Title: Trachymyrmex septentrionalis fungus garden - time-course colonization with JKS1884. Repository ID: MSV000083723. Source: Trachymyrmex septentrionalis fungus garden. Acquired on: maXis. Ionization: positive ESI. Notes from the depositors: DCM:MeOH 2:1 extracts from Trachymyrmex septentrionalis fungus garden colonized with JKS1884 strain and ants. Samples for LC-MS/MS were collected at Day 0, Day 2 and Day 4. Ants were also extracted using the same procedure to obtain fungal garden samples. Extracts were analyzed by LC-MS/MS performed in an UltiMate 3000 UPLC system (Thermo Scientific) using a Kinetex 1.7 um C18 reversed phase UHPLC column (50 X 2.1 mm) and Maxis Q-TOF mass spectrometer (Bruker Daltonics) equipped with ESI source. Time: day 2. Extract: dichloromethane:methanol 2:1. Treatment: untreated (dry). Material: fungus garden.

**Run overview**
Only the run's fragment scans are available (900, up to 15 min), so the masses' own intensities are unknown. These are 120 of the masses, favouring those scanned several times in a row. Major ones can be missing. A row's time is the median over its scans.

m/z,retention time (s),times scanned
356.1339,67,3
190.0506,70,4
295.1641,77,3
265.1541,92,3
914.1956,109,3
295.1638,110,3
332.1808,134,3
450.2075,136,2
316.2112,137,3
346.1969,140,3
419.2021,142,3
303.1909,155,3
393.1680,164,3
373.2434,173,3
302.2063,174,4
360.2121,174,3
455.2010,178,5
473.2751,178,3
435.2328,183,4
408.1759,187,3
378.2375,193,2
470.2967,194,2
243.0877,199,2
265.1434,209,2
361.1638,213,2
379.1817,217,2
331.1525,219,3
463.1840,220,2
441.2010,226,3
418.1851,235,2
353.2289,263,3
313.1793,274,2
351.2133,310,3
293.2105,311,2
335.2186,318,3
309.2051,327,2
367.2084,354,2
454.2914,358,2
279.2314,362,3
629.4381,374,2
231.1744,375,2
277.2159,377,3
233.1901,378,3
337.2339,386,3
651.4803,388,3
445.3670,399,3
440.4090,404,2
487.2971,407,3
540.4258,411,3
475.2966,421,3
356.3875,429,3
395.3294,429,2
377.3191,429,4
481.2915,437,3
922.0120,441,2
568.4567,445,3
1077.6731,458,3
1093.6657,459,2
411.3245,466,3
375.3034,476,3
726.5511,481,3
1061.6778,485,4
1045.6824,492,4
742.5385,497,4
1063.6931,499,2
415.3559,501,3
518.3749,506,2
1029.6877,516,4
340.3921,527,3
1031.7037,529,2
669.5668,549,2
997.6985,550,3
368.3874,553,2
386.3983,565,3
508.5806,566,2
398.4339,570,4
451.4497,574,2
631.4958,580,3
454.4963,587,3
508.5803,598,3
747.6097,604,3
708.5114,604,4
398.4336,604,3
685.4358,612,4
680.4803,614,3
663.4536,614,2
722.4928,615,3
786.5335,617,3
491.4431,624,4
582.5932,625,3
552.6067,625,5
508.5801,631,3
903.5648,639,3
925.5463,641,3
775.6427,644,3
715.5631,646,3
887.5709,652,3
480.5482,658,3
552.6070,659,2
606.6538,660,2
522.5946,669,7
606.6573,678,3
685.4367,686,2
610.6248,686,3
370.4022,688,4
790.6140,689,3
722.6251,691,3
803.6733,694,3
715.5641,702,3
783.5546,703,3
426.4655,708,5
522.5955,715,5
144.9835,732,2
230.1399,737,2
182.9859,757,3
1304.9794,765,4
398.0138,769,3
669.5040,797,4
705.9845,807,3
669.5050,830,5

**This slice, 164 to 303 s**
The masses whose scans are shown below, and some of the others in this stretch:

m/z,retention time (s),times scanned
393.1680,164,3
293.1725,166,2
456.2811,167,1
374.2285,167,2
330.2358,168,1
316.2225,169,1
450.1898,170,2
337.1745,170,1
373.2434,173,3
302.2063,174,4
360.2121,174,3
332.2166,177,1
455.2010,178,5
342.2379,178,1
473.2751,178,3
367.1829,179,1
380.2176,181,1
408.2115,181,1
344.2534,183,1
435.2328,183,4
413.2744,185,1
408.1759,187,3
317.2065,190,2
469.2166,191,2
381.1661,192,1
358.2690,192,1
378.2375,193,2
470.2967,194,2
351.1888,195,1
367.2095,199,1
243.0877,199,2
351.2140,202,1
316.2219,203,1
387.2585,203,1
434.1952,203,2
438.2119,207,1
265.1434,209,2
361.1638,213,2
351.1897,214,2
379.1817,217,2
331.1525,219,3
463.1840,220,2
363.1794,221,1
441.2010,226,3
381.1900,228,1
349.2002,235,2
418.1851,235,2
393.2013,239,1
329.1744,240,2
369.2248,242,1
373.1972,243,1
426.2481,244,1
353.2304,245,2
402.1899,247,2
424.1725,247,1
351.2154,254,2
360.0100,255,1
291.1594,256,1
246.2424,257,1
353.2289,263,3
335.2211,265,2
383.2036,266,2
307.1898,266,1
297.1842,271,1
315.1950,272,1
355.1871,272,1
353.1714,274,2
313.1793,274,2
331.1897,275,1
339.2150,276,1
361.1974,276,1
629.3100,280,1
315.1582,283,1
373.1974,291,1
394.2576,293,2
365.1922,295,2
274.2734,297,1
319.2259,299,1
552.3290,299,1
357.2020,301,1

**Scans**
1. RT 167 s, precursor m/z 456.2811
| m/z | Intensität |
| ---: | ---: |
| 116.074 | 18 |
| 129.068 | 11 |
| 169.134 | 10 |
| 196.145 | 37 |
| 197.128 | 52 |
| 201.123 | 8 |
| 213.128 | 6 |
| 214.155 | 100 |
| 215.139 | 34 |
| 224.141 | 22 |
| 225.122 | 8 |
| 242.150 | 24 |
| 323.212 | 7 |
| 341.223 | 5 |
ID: Tentatively Gln-Leu-Val-Pro, CC(C)CC(NC(=O)C(N)CCC(N)=O)C(=O)NC(C(=O)N1CCCC1C(=O)O)C(C)C or a related isomer (C21H37N5O6, [M+H]+). Class: Carboxylic acids and derivatives.
Ranked candidates for C21H37N5O6 [M+H]+:
0.23 Gln-Leu-Val-Pro, CC(C)CC(NC(=O)C(N)CCC(N)=O)C(=O)NC(C(=O)N1CCCC1C(=O)O)C(C)C
0.06 CCC(C)C(NC(=O)C(N)CCC(N)=O)C(=O)NC(C(=O)N1CCCC1C(=O)O)C(C)C (in silico)
0.71 none of these
Assigned peaks:
m/z 242.150 C11H20N3O3+
m/z 224.141 C11H18N3O2+
m/z 215.139 C10H19N2O3+
m/z 214.155 C10H20N3O2+
m/z 213.128 C15H17O+
m/z 196.145 C10H18N3O+
m/z 169.134 C9H17N2O+

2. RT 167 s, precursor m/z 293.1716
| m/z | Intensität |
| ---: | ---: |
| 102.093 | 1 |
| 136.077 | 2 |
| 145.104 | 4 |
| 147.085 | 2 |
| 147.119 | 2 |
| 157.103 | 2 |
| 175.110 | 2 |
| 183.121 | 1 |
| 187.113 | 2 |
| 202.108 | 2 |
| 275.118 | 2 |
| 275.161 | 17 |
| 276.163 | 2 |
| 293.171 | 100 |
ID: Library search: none. Candidate ion formulas, none certain: C12H25N2O6+ 0.15. Low-mass fragments fit 136.077 C8H10NO+.

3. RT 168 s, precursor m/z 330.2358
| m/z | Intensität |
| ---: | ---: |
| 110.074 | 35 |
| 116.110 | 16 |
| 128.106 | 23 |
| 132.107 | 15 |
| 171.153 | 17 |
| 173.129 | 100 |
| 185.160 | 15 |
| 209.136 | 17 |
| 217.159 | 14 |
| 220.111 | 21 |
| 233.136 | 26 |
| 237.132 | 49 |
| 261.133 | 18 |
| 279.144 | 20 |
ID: Ion formula probably C16H32N3O4+. A better scan would help confirm this.

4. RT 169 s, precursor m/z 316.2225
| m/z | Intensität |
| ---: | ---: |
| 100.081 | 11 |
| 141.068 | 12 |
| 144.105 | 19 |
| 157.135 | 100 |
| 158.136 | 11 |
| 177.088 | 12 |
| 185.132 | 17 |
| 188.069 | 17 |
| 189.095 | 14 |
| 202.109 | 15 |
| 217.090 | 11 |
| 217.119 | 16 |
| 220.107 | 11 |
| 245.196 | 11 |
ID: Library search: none. Candidate ion formulas, none certain: C15H30N3O4+ 0.10. Low-mass fragments fit 157.135 C8H17N2O+.

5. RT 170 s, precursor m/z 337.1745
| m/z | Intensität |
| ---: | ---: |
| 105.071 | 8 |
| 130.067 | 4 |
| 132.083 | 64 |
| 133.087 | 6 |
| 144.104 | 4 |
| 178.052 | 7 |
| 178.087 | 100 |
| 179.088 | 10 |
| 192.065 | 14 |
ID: Ion C17H25N2O5+, likely [M+H]+ of C17H24N2O5; structure open. Class: Carboxylic acids and derivatives. A better scan would help confirm this.
Ranked candidates for C17H24N2O5 [M+H]+:
0.31 CC(C)CC(NC(=O)C(Cc1ccccc1)NCC(=O)O)C(=O)O
0.69 none of these
Assigned peaks:
m/z 178.087 C10H12NO2+
m/z 178.052 C9H8NO3+
m/z 105.071 C8H9+

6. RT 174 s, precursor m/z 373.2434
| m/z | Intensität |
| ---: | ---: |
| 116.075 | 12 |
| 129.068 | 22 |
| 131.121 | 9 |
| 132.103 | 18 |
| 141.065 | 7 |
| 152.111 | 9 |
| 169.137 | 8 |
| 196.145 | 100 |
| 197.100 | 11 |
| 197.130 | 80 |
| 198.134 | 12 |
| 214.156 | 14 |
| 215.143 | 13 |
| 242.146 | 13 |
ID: Ion C17H33N4O5+, likely [M+H]+ of C17H32N4O5; structure open.
Assigned peaks:
m/z 214.156 C10H20N3O2+
m/z 197.130 C10H17N2O2+
m/z 196.145 C10H18N3O+
m/z 132.103 C6H14NO2+

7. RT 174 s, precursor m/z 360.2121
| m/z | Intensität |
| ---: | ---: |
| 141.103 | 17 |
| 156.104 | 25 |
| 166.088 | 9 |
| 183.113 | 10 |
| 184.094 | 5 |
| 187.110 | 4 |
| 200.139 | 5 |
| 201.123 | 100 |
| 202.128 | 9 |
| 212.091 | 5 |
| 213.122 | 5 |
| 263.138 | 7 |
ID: Ion C16H30N3O6+, likely [M+H]+ of C16H29N3O6; structure open.
Assigned peaks:
m/z 201.123 C9H17N2O3+
m/z 200.139 C9H18N3O2+
m/z 184.094 C4H14N3O5+
m/z 183.113 C9H15N2O2+
m/z 166.088 C9H12NO2+
m/z 156.104 C8H14NO2+
m/z 141.103 C7H13N2O+

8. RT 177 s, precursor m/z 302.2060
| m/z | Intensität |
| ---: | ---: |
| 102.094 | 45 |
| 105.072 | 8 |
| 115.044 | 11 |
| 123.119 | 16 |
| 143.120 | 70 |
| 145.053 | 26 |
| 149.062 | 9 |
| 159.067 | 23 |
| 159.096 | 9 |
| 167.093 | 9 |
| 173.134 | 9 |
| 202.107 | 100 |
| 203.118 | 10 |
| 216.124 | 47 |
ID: Ion C14H28N3O4+, likely [M+H]+ of C14H27N3O4; structure open. A better scan would help confirm this.
Ranked candidates for C14H27N3O4 [M+H]+:
0.09 Gly-Ile-Leu, CCC(C)C(NC(=O)CN)C(=O)NC(CC(C)C)C(=O)O
0.09 Gly-Leu-Leu, CC(C)CC(NC(=O)C(CC(C)C)NC(=O)CN)C(=O)O
0.08 Gly-Ile-Ile, CCC(C)C(NC(=O)C(NC(=O)CN)C(C)CC)C(=O)O
0.07 Gly-Leu-Ile, CCC(C)C(NC(=O)C(CC(C)C)NC(=O)CN)C(=O)O
0.03 Ala-Val-Leu, CC(C)CC(NC(=O)C(NC(=O)C(C)N)C(C)C)C(=O)O
0.64 none of these
Assigned peaks:
m/z 216.124 C10H18NO4+ loss of C4H10N2
m/z 203.118 C12H15N2O+
m/z 173.134 C13H17+
m/z 159.067 C7H11O4+
m/z 145.053 C9H7NO+•
m/z 143.120 C7H15N2O+

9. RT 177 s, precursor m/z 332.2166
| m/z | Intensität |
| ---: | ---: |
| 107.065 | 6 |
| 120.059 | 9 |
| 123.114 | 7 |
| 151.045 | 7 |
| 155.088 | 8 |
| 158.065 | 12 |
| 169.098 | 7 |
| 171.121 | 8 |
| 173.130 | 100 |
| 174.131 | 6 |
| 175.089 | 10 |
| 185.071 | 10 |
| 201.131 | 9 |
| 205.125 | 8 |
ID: Ion formula probably C15H30N3O5+. A better scan would help confirm this.
Ranked candidates for C15H29N3O5 [M+H]+:
0.11 Ser-Leu-Leu, CC(C)CC(NC(=O)C(CC(C)C)NC(=O)C(N)CO)C(=O)O
0.11 Ser-Ile-Ile, CCC(C)C(NC(=O)C(NC(=O)C(N)CO)C(C)CC)C(=O)O
0.08 Thr-Val-Leu, CC(C)CC(NC(=O)C(NC(=O)C(N)C(C)O)C(C)C)C(=O)O
0.06 Ser-Ile-Leu, CCC(C)C(NC(=O)C(N)CO)C(=O)NC(CC(C)C)C(=O)O
0.05 Ser-Leu-Ile, CCC(C)C(NC(=O)C(CC(C)C)NC(=O)C(N)CO)C(=O)O
0.59 none of these
Assigned peaks:
m/z 173.130 C8H17N2O2+
m/z 169.098 C8H13N2O2+

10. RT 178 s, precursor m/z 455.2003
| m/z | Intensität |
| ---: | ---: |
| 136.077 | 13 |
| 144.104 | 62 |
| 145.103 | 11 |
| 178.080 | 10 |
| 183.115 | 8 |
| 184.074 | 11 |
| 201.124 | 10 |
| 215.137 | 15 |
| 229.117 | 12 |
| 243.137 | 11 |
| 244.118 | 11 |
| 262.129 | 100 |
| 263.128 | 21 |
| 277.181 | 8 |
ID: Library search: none. No confident formula. Low-mass fragments fit 144.104 C7H14NO2+, 136.077 C8H10NO+.

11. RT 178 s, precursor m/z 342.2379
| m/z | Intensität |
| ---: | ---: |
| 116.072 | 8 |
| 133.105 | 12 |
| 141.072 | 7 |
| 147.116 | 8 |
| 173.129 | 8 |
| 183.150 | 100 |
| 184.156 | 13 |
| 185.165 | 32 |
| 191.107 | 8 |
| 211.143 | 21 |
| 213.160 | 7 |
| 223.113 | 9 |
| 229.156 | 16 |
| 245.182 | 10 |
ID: Ion formula probably C17H32N3O4+. Class: Carboxylic acids and derivatives.
Ranked candidates for C17H31N3O4 [M+H]+:
0.38 Pro-Ile-Ile, CCC(C)C(NC(=O)C(NC(=O)C1CCCN1)C(C)CC)C(=O)O
0.07 Pro-Leu-Ile, CCC(C)C(NC(=O)C(CC(C)C)NC(=O)C1CCCN1)C(=O)O
0.55 none of these
Assigned peaks:
m/z 229.156 C11H21N2O3+
m/z 213.160 C11H21N2O2+
m/z 185.165 C10H21N2O+
m/z 183.150 C10H19N2O+
m/z 173.129 C8H17N2O2+
m/z 116.072 C5H10NO2+

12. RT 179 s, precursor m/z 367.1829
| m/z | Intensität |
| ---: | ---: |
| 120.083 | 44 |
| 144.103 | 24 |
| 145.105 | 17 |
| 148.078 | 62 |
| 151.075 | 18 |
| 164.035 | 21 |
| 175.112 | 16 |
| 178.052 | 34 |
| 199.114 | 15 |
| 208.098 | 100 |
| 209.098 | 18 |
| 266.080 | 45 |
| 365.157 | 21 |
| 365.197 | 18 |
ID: Ion formula probably C18H27N2O6+. A better scan would help confirm this.
Assigned peaks:
m/z 266.080 C13H14O6+•
m/z 209.098 C15H13O+
m/z 208.098 C11H14NO3+
m/z 178.052 C9H8NO3+
m/z 175.112 C12H15O+
m/z 164.035 C8H6NO3+
m/z 151.075 C9H11O2+
m/z 144.103 C7H14NO2+

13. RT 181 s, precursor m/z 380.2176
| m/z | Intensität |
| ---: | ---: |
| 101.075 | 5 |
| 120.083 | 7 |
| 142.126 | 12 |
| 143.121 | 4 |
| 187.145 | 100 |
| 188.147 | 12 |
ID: Ion C19H30N3O5+, likely [M+H]+ of C19H29N3O5; structure open. Class: Polypeptides.
Ranked candidates for C19H29N3O5 [M+H]+:
0.12 Thr-Leu-Phe, CC(C)CC(NC(=O)C(N)C(C)O)C(=O)NC(Cc1ccccc1)C(=O)O
0.11 Thr-Ile-Phe, CCC(C)C(NC(=O)C(N)C(C)O)C(=O)NC(Cc1ccccc1)C(=O)O
0.77 none of these
Assigned peaks:
m/z 187.145 C9H19N2O2+

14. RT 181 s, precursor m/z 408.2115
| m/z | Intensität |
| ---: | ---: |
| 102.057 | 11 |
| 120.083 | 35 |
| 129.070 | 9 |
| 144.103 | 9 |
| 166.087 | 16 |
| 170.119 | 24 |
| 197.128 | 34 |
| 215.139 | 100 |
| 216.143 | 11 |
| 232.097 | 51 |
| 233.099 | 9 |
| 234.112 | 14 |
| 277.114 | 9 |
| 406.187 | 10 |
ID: Tentatively Glu-Ile-Phe, CCC(C)C(NC(=O)C(N)CCC(=O)O)C(=O)NC(Cc1ccccc1)C(=O)O or a related isomer (C20H29N3O6, [M+H]+). Class: Polypeptides.
Ranked candidates for C20H29N3O6 [M+H]+:
0.23 Glu-Ile-Phe, CCC(C)C(NC(=O)C(N)CCC(=O)O)C(=O)NC(Cc1ccccc1)C(=O)O
0.05 Glu-Leu-Phe, CC(C)CC(NC(=O)C(N)CCC(=O)O)C(=O)NC(Cc1ccccc1)C(=O)O
0.72 none of these
Assigned peaks:
m/z 234.112 C13H16NO3+
m/z 232.097 C13H14NO3+
m/z 215.139 C10H19N2O3+
m/z 170.119 C9H16NO2+
m/z 166.087 C9H12NO2+
m/z 144.103 C7H14NO2+
m/z 129.070 C10H9+

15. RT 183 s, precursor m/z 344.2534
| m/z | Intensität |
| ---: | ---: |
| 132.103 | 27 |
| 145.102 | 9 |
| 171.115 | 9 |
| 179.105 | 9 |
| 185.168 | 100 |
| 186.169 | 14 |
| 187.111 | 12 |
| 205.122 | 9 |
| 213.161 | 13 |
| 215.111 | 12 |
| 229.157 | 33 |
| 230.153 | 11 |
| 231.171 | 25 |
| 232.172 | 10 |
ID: Ion formula probably C17H34N3O4+. A better scan would help confirm this.

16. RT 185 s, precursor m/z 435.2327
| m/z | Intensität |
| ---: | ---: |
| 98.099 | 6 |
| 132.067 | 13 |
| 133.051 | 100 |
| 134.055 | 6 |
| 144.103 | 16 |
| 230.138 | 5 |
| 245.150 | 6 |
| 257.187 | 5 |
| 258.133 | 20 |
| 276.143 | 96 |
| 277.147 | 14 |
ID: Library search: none. No confident formula. Low-mass fragments fit 144.103 C7H14NO2+, 132.067 C5H10NO3+.

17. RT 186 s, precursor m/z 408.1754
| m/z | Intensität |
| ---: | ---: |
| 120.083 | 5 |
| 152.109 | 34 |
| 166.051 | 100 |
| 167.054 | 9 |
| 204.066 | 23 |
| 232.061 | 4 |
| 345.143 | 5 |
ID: Ion formula probably C19H26N3O7+.
Assigned peaks:
m/z 232.061 C12H10NO4+
m/z 204.066 C11H10NO3+
m/z 166.051 C8H8NO3+
m/z 152.109 C9H14NO+

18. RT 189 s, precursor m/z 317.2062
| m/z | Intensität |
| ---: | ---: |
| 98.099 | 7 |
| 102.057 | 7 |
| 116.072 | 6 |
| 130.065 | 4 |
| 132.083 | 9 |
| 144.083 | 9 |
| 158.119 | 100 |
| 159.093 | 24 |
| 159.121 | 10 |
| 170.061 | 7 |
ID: Ion C15H29N2O5+, likely [M+H]+ of C15H28N2O5; structure open. Class: Carboxylic acids and derivatives.
Assigned peaks:
m/z 170.061 C11H8NO+
m/z 159.093 C10H11N2+
m/z 158.119 C8H16NO2+
m/z 132.083 C9H10N+
m/z 130.065 C9H8N+

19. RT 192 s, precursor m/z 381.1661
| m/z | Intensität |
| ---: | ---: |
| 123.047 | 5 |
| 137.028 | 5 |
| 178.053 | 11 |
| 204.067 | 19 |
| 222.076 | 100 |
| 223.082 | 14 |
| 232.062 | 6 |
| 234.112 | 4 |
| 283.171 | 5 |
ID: Ion C18H25N2O7+, likely [M+H]+ of C18H24N2O7; structure open. Class: Carboxylic acids and derivatives.
Assigned peaks:
m/z 232.062 C12H10NO4+
m/z 222.076 C11H12NO4+
m/z 204.067 C11H10NO3+

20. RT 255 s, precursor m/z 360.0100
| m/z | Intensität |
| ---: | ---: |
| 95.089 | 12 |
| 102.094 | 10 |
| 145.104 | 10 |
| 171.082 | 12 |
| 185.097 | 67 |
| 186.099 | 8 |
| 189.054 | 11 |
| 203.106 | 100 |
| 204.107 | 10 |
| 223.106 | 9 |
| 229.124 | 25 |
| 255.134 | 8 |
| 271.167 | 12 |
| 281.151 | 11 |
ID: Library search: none. No confident formula.

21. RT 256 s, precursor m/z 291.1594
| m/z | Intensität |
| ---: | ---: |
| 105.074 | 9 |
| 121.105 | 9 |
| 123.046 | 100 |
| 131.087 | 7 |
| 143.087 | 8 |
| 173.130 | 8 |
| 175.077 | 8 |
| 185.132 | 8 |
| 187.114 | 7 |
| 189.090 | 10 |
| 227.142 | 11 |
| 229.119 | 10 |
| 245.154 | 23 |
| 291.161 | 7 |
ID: Ion formula C17H23O4+; adduct and structure open. A better scan would help confirm this. Some main peaks are unassigned, so the spectrum may be mixed.

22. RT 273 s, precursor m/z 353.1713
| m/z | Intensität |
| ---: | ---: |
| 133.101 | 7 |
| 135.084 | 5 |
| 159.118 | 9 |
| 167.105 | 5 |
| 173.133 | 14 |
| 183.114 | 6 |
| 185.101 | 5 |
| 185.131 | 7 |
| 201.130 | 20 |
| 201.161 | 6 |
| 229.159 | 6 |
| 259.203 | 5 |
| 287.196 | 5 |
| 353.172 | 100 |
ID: Ion formula C20H26NaO4+; adduct and structure open.

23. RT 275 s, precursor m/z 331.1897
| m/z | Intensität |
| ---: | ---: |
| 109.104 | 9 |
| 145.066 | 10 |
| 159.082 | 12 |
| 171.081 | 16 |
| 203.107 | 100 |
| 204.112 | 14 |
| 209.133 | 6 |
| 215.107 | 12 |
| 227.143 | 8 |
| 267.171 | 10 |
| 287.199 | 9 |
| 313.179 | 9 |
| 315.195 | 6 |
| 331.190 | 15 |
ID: [M+H]+ of C20H26O4; best candidate, uncertain: 15-Hydroxy-7-oxodehydroabietic acid, CC(C)(O)c1ccc2c(c1)C(=O)CC1C(C)(C(=O)O)CCCC21C. Class: Prenol lipids.
Ranked candidates for C20H26O4 [M+H]+:
0.59 15-Hydroxy-7-oxodehydroabietic acid, CC(C)(O)c1ccc2c(c1)C(=O)CC1C(C)(C(=O)O)CCCC21C
0.41 none of these
Assigned peaks:
m/z 331.190 C20H27O4+ precursor
m/z 227.143 C16H19O+
m/z 215.107 C14H15O2+
m/z 209.133 C16H17+
m/z 203.107 C13H15O2+
m/z 171.081 C12H11O+
m/z 159.082 C11H11O+
m/z 145.066 C10H9O+

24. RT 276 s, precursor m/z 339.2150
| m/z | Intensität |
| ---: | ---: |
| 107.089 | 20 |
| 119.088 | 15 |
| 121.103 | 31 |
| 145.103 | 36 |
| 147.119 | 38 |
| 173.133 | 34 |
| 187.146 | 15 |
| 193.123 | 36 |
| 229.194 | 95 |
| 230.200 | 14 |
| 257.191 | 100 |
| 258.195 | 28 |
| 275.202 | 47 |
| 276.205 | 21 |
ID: Ion formula C19H31O5+; adduct and structure open. A better scan would help confirm this.

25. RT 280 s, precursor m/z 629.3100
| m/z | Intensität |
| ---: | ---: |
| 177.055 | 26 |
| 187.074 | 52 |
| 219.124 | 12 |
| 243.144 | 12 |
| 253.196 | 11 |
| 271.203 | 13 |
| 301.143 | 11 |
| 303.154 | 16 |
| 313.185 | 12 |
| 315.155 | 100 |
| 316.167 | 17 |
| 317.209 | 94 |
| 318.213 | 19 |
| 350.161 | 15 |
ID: Ion formula C38H45O8+; adduct and structure open. A better scan would help confirm this.

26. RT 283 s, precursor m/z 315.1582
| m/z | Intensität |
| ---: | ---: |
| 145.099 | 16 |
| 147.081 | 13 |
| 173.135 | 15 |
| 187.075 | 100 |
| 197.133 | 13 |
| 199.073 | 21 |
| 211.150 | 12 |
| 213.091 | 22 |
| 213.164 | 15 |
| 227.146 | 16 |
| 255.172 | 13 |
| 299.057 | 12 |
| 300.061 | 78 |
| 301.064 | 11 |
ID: Ion C19H23O4+, likely [M+H]+ of C19H22O4; structure open.

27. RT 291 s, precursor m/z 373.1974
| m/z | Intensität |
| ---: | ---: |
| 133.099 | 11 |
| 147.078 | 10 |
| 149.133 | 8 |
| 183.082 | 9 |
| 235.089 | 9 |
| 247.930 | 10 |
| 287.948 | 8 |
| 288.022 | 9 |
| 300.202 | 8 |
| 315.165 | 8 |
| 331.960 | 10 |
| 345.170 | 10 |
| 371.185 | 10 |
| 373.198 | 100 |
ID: Ion formula probably C20H30NaO5+.

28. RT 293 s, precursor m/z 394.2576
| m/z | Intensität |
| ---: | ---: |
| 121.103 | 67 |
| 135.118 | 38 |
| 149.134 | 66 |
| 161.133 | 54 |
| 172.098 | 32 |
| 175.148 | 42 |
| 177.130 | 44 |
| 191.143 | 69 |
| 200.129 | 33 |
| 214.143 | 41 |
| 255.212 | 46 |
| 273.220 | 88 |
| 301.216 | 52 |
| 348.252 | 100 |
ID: Ion C22H36NO5+, likely [M+H]+ of C22H35NO5; structure open.
Assigned peaks:
m/z 301.216 C20H29O2+ loss of C2H7NO3
m/z 255.212 C19H27+
m/z 200.129 C10H18NO3+
m/z 191.143 C13H19O+
m/z 175.148 C13H19+
m/z 172.098 C8H14NO3+
m/z 161.133 C12H17+
m/z 149.134 C11H17+
m/z 135.118 C10H15+
m/z 121.103 C9H13+

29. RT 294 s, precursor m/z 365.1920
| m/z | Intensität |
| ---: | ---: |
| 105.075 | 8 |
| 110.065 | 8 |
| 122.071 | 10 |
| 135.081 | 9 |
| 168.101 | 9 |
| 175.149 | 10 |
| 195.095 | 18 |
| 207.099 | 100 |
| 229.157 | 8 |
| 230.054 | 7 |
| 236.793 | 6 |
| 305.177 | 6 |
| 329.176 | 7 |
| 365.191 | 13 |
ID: Ion formula probably C18H30NaO6+. A better scan would help confirm this.
Assigned peaks:
m/z 365.191 C18H30NaO6+ precursor
m/z 305.177 C18H25O4+
m/z 229.157 C14H22NaO+
m/z 207.099 C10H16NaO3+
m/z 175.149 C13H19+
m/z 135.081 C9H11O+

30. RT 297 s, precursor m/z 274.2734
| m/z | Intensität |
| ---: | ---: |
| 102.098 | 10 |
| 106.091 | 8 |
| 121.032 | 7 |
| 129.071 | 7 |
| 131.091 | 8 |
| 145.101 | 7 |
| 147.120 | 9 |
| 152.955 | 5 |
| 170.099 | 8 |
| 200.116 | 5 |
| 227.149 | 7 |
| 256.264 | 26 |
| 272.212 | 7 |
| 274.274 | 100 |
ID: Ion formula C16H36NO2+; adduct and structure open.

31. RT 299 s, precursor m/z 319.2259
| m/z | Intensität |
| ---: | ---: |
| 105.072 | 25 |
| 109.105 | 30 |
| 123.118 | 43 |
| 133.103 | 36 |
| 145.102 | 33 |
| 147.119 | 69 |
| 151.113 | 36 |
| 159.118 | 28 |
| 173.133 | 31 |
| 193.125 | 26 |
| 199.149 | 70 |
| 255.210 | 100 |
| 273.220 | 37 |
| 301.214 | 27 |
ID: Ion C20H31O3+, likely [M+H]+ of C20H30O3; structure open. Class: Prenol lipids.
Ranked candidates:
0.12 Isosteviol, CC12CCC3C(CCC4C(C)(C(=O)O)CCCC34C)(CC1=O)C2 as [M+H]+
0.09 Steviol, C=C1CC23CCC4C(C)(C(=O)O)CCCC4(C)C2CCC1(O)C3 as [M+H]+
0.07 C=C1CCC2C(C)(C(=O)O)CCCC2(C)C1CCC(=CCO)CO as [M+H-H2O]+
0.05 CC(C)C1=CC2(O)CCC3C(C)(C)CCCC34C(=O)OC24CC1 as [M+H]+
0.67 none of these
Assigned peaks:
m/z 255.210 C19H27+ loss of CH2O2 + H2O
m/z 199.149 C15H19+
m/z 173.133 C13H17+
m/z 159.118 C12H15+
m/z 151.113 C10H15O+
m/z 145.102 C11H13+
m/z 123.118 C9H15+

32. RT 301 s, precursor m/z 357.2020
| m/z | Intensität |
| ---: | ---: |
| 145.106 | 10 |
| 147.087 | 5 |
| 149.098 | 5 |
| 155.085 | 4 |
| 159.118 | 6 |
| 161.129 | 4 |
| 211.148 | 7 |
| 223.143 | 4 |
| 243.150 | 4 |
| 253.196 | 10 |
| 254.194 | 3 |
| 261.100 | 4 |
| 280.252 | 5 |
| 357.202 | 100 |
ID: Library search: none. No confident formula. Neutral losses: C6H10O4 to 211.148. Low-mass fragments fit 159.118 C12H15+, 149.098 C10H13O+.

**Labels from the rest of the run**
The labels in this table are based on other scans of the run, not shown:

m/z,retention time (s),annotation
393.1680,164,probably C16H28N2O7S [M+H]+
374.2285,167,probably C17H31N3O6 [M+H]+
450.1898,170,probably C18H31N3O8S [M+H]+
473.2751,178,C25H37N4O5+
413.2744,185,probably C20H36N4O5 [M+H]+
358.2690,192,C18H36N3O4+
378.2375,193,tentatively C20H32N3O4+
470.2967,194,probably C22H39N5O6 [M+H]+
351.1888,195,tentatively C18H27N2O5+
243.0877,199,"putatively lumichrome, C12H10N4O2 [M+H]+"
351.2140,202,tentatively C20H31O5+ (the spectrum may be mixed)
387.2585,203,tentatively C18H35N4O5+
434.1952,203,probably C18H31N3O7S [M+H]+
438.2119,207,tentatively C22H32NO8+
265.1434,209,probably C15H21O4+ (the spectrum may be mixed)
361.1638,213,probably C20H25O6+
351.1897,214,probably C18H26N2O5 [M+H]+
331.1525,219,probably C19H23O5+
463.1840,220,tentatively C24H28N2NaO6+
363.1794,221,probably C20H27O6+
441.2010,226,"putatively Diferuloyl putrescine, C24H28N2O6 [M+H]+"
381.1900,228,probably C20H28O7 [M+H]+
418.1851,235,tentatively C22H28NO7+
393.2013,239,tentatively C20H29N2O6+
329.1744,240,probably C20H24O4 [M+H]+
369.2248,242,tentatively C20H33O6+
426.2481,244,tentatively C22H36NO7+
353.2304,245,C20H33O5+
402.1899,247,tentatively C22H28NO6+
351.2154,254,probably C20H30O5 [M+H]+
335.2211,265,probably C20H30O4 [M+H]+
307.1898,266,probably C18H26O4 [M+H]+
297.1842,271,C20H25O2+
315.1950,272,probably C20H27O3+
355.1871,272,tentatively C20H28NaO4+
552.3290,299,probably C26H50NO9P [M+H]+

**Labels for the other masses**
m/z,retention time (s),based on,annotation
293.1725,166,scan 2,unassigned
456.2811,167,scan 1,"tentatively Gln-Leu-Val-Pro or an isomer, C21H37N5O6 [M+H]+"
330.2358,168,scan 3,tentatively C16H32N3O4+
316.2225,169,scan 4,unassigned
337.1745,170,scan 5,probably C17H24N2O5 [M+H]+
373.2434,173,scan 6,probably C17H32N4O5 [M+H]+
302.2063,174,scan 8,probably C14H27N3O4 [M+H]+
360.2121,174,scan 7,probably C16H29N3O6 [M+H]+
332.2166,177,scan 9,tentatively C15H30N3O5+
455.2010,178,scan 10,unassigned
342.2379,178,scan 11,tentatively C17H32N3O4+
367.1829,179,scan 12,tentatively C18H27N2O6+
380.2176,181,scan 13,probably C19H29N3O5 [M+H]+
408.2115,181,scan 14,"tentatively Glu-Ile-Phe or an isomer, C20H29N3O6 [M+H]+"
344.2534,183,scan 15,tentatively C17H34N3O4+
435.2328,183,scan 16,unassigned
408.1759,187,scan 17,tentatively C19H26N3O7+
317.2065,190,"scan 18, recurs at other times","probably C15H28N2O5 [M+H]+ (perhaps background, or a peak's tail)"
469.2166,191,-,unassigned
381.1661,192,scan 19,probably C18H24N2O7 [M+H]+
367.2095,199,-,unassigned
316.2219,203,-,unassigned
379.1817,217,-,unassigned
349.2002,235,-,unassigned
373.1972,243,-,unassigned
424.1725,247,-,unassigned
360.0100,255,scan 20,unassigned
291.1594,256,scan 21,probably C17H23O4+ (the spectrum may be mixed)
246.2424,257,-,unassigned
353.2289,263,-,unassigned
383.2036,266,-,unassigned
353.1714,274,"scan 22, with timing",probably [M+Na]+ of the molecule that gives 331.1897 (tentatively 15-Hydroxy-7-oxodehydroabietic acid)
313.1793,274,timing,probably [M+H-H2O]+ of the molecule that gives 331.1897 (tentatively 15-Hydroxy-7-oxodehydroabietic acid)
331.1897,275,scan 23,"tentatively 15-Hydroxy-7-oxodehydroabietic acid, C20H26O4 [M+H]+"
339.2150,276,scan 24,probably C19H31O5+
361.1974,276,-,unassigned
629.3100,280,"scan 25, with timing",probably [2M+H]+ of the molecule that gives 315.1582 (C19H22O4)
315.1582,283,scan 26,probably C19H22O4 [M+H]+
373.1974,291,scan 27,tentatively C20H30NaO5+
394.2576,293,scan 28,probably C22H35NO5 [M+H]+
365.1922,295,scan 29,tentatively C18H30NaO6+
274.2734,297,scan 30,probably C16H36NO2+
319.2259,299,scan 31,probably C20H30O3 [M+H]+
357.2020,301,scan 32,unassigned

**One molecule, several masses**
- At 275 s, 3 masses probably come from one molecule, tentatively 15-Hydroxy-7-oxodehydroabietic acid (C20H26O4): 331.1897 [M+H]+, 353.1714 [M+Na]+ and 313.1793 [M+H-H2O]+.
- At 283 s, 2 masses probably come from one molecule, C19H22O4: 315.1582 [M+H]+ and 629.3100 [2M+H]+.